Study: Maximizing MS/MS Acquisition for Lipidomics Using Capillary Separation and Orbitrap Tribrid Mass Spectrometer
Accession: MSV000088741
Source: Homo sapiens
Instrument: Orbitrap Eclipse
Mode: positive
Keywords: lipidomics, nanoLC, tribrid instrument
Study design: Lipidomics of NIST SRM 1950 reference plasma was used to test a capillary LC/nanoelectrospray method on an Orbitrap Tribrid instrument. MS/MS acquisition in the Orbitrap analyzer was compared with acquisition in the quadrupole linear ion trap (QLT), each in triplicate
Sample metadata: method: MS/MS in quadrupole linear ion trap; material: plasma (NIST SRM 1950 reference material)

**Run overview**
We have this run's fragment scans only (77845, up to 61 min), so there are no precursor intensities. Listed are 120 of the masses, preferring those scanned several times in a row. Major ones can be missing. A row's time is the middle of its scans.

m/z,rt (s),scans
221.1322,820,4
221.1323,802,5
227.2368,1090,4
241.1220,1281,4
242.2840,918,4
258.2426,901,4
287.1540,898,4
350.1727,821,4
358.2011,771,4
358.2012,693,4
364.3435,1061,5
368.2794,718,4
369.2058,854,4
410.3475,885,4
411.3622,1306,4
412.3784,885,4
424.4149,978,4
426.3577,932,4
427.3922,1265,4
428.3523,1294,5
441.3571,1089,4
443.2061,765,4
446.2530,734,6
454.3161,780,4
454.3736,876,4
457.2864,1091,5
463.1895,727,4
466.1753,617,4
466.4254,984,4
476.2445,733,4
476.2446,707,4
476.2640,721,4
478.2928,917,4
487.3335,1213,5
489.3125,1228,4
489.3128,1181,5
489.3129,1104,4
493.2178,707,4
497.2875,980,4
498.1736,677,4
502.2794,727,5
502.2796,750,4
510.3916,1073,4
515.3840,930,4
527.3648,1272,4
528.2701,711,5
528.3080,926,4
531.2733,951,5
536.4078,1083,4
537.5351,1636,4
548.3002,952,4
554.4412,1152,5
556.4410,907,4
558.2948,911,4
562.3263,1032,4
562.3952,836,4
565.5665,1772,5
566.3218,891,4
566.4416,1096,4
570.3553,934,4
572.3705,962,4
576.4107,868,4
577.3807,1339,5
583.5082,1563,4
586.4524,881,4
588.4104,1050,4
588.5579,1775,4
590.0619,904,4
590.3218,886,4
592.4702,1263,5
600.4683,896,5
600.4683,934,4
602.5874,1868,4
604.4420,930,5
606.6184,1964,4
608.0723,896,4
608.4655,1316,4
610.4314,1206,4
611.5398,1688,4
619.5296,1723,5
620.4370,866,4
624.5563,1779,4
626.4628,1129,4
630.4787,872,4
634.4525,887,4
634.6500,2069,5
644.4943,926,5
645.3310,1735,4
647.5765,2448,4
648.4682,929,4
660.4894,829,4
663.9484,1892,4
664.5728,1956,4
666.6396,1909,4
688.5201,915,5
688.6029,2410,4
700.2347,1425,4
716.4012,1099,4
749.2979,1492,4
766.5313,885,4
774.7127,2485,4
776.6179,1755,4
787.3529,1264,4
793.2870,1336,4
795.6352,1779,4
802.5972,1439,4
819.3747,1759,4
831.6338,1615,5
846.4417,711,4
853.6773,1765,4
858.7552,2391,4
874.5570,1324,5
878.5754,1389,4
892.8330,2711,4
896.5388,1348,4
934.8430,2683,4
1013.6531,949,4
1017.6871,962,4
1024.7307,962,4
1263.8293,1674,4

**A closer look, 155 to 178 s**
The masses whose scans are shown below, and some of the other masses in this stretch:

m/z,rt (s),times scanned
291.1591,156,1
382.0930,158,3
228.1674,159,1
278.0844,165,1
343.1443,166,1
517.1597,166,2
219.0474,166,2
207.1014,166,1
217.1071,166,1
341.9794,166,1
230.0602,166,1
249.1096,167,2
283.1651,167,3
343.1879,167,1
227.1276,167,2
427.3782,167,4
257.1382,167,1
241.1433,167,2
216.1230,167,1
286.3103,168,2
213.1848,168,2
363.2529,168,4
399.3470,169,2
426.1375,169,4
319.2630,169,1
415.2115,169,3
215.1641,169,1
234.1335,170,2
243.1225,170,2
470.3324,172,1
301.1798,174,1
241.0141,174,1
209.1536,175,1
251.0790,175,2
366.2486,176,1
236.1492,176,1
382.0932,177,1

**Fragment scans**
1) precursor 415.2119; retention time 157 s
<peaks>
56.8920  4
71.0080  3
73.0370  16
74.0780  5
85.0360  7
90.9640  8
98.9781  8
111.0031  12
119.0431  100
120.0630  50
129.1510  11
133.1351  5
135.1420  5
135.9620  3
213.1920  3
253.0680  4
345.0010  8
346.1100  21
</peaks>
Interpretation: Ion formula probably C24H31O6+. A better scan would help confirm this. Much of the strong signal is not assigned to this ion.

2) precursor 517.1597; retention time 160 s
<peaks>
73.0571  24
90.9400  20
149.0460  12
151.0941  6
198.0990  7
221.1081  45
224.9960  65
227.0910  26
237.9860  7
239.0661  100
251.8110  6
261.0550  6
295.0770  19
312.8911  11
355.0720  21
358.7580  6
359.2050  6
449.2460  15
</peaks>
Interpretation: Tentative formulas, best first: C20H29N4O10S+, score 0.08. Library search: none.

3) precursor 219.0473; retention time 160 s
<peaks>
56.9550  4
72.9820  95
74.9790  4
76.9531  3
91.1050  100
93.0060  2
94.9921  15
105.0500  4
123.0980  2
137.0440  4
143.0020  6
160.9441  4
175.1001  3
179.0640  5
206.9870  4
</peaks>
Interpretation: Ion formula probably C12H11O2S+. Another ion of the same compound would help confirm this. Much of the strong signal is not assigned to this ion.

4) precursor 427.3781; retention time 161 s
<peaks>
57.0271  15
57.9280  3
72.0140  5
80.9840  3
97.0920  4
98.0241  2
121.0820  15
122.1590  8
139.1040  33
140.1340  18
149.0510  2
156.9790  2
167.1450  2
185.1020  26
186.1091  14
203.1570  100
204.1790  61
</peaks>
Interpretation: The ion is C26H51O4+. A better scan would help confirm this. Much of the strong signal is not assigned to this ion.

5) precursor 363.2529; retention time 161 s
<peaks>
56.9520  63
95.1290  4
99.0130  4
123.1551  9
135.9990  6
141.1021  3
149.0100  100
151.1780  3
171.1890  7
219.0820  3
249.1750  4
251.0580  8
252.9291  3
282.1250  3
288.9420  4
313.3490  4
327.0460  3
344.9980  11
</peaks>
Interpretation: Ion formula probably C22H35O4+. Much of the strong signal is not assigned to this ion.

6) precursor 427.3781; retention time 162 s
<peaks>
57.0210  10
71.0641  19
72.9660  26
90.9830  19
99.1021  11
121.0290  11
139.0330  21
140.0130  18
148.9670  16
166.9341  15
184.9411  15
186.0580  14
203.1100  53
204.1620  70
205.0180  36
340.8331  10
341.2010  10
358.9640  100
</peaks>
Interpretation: The ion is C26H51O4+. A better scan would help confirm this. Much of the strong signal is not assigned to this ion.

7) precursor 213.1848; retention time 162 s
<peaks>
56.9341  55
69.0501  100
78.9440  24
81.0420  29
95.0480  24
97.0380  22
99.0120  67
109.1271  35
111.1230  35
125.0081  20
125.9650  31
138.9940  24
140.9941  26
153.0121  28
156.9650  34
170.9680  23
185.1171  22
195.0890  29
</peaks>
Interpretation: Ion formula probably C13H25O2+. Much of the strong signal is not assigned to this ion.

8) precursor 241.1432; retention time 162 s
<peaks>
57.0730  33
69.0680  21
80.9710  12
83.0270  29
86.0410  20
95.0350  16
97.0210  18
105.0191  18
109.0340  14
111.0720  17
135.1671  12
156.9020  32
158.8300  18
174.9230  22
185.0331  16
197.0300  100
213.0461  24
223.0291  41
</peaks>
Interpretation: No confident formula. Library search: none.

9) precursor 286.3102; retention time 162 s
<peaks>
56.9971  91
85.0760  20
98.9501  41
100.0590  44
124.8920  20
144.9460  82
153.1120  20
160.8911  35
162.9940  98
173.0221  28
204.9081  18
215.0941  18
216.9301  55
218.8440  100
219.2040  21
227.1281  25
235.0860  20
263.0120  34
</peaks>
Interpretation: No confident formula. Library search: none.

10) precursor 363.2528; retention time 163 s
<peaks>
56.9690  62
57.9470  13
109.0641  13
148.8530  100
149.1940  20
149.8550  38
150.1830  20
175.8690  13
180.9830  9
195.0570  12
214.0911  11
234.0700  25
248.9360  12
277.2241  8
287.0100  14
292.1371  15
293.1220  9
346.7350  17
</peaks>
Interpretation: Ion formula probably C22H35O4+. Much of the strong signal is not assigned to this ion.

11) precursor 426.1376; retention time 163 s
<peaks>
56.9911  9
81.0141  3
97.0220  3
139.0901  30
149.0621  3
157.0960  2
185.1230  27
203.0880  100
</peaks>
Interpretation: Tentative formulas, best first: C23H24NO5S+, score 0.13. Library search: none.

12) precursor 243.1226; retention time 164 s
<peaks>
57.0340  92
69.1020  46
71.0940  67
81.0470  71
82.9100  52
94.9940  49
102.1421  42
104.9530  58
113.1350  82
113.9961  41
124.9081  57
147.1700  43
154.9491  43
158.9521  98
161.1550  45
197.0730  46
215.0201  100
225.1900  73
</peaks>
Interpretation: Ion formula probably C12H19O5+. Much of the strong signal is not assigned to this ion.

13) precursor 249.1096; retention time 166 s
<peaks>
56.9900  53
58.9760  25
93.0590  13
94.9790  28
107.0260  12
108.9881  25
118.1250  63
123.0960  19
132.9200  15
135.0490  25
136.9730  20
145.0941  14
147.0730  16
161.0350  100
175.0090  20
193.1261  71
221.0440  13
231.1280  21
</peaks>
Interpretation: Ion formula probably C12H18NaO4+. Much of the strong signal is not assigned to this ion.

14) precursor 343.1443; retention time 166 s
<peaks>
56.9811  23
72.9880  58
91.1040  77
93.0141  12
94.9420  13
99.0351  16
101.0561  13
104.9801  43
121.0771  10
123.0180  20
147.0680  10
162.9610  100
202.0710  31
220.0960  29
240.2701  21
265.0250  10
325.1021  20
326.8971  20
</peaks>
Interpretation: No confident formula. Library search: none.

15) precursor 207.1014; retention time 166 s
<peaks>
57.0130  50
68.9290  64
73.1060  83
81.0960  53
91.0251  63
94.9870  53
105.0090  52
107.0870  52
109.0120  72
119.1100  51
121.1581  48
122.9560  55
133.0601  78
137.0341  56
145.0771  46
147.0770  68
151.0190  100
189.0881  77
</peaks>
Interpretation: Ion formula probably C12H15O3+. Much of the strong signal is not assigned to this ion.

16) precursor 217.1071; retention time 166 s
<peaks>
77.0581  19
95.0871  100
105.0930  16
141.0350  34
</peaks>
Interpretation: Ion formula probably C10H17O5+. Another ion of the same compound would help confirm this. Much of the strong signal is not assigned to this ion.

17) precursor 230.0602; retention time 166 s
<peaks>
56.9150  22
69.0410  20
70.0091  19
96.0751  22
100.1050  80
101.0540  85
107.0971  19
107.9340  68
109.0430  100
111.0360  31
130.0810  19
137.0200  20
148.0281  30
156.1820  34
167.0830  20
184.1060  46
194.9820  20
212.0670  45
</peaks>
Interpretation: No confident formula. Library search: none.

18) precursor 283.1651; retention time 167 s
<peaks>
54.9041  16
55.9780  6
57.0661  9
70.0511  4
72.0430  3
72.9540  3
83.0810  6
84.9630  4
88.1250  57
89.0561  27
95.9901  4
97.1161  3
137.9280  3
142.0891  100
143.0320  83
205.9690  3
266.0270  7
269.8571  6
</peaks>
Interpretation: Ion formula probably C14H23N2O4+. A better scan would help confirm this. Much of the strong signal is not assigned to this ion.

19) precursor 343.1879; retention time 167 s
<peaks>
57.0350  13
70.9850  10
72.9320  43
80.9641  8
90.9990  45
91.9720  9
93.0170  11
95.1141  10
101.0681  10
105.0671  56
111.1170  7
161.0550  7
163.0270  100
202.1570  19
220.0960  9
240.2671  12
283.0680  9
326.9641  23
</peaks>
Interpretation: No confident formula. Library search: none.

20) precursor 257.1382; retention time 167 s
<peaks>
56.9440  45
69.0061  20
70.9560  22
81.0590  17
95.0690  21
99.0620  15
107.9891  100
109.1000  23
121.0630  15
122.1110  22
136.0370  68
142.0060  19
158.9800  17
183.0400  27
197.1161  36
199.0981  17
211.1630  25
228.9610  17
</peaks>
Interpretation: Mass differences fit C2H4O2 to 197.1161. No confident formula. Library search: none.

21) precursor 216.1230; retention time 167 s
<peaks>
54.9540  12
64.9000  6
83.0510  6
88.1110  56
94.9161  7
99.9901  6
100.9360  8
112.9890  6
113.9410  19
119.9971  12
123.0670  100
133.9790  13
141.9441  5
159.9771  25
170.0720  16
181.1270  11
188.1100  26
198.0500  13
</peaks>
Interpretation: The ion is C10H18NO4+.
Fragment ions:
  88.1110 C5H14N+
  123.0670 C7H9NO+•

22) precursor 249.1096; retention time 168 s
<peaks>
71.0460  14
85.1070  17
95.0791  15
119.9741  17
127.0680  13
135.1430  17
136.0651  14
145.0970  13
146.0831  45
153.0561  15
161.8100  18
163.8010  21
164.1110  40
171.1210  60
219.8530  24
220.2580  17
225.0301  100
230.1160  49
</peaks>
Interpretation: Ion formula probably C12H18NaO4+. A better scan would help confirm this. Much of the strong signal is not assigned to this ion.

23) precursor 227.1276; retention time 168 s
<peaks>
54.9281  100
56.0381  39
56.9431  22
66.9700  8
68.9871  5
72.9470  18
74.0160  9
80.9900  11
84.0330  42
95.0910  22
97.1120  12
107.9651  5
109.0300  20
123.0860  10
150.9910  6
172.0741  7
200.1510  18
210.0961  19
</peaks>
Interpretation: The ion is C12H19O4+. A better scan would help confirm this. Much of the strong signal is not assigned to this ion.

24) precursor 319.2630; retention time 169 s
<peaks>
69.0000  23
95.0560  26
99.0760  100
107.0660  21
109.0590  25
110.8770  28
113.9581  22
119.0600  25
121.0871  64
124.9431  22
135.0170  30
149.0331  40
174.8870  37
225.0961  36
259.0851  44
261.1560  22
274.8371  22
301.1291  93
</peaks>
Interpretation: Ion formula probably C21H35O2+. Much of the strong signal is not assigned to this ion.

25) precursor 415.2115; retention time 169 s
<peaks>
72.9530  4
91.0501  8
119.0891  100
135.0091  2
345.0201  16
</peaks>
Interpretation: Ion formula probably C24H31O6+. Much of the strong signal is not assigned to this ion.

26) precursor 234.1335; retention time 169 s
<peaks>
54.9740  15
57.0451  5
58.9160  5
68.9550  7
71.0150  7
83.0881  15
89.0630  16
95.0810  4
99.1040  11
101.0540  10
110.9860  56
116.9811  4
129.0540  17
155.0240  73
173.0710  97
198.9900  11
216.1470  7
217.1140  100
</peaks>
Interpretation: Ion formula probably C10H20NO5+. A better scan would help confirm this. Much of the strong signal is not assigned to this ion.

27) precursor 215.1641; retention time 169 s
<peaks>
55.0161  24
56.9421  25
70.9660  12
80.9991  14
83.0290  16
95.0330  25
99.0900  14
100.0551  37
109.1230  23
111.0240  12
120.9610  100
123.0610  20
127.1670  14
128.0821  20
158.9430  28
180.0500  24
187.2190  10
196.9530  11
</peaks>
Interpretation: No confident formula. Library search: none.

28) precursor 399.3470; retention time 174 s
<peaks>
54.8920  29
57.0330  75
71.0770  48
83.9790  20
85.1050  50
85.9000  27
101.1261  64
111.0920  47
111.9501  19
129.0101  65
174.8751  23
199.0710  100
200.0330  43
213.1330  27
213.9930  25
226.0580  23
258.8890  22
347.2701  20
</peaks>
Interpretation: Ion formula probably C24H47O4+. Much of the strong signal is not assigned to this ion.

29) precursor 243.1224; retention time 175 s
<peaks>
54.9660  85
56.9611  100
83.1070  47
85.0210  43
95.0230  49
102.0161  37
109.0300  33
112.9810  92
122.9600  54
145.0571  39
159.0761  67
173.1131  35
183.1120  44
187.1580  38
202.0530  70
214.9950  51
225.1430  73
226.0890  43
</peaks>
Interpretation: No confident formula. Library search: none.

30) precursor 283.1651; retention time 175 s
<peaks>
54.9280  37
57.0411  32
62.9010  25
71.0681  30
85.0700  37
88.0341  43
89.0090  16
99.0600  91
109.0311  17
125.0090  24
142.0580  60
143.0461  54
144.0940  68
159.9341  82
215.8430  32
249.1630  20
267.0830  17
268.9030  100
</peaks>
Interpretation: Ion formula probably C14H23N2O4+. A better scan would help confirm this. Much of the strong signal is not assigned to this ion.

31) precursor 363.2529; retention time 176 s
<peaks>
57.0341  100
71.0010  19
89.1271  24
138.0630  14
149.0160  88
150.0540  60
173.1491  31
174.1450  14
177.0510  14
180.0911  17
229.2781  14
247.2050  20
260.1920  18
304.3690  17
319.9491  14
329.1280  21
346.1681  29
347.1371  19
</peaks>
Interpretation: The ion is C22H35O4+. Much of the strong signal is not assigned to this ion.

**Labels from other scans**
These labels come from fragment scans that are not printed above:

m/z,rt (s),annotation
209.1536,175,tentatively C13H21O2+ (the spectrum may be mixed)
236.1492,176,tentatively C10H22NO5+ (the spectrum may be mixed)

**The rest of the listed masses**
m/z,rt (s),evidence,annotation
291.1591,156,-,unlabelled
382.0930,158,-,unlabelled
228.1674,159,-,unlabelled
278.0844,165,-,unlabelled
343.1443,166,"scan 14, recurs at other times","unlabelled (perhaps background, or a peak's tail)"
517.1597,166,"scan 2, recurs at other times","unlabelled (perhaps background, or a peak's tail)"
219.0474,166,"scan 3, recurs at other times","tentatively C12H11O2S+ (the spectrum may be mixed) (perhaps background, or a peak's tail)"
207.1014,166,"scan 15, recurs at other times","tentatively C12H15O3+ (the spectrum may be mixed) (perhaps background, or a peak's tail)"
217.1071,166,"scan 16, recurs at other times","tentatively C10H17O5+ (the spectrum may be mixed) (perhaps background, or a peak's tail)"
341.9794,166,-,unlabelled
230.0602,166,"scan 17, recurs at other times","unlabelled (perhaps background, or a peak's tail)"
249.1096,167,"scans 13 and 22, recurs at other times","tentatively C12H18NaO4+ (the spectrum may be mixed) (perhaps background, or a peak's tail)"
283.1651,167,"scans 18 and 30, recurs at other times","tentatively C14H23N2O4+ (the spectrum may be mixed) (perhaps background, or a peak's tail)"
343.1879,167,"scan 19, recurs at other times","unlabelled (perhaps background, or a peak's tail)"
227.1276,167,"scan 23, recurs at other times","probably C12H19O4+ (the spectrum may be mixed) (perhaps background, or a peak's tail)"
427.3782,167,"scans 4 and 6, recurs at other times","probably C26H51O4+ (the spectrum may be mixed) (perhaps background, or a peak's tail)"
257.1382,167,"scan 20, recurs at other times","unlabelled (perhaps background, or a peak's tail)"
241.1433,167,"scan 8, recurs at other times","unlabelled (perhaps background, or a peak's tail)"
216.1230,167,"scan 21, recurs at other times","C10H18NO4+ (perhaps background, or a peak's tail)"
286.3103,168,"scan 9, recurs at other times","unlabelled (perhaps background, or a peak's tail)"
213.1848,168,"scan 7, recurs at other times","tentatively C13H25O2+ (the spectrum may be mixed) (perhaps background, or a peak's tail)"
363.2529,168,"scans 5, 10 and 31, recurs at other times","tentatively C22H35O4+ (the spectrum may be mixed) (perhaps background, or a peak's tail)"
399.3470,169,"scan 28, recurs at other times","tentatively C24H47O4+ (the spectrum may be mixed) (perhaps background, or a peak's tail)"
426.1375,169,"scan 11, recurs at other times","unlabelled (perhaps background, or a peak's tail)"
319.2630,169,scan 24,tentatively C21H35O2+ (the spectrum may be mixed)
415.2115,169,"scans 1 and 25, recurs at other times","tentatively C24H31O6+ (the spectrum may be mixed) (perhaps background, or a peak's tail)"
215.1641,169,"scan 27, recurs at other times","unlabelled (perhaps background, or a peak's tail)"
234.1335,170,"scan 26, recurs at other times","tentatively C10H20NO5+ (the spectrum may be mixed) (perhaps background, or a peak's tail)"
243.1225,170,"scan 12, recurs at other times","tentatively C12H19O5+ (the spectrum may be mixed) (perhaps background, or a peak's tail)"
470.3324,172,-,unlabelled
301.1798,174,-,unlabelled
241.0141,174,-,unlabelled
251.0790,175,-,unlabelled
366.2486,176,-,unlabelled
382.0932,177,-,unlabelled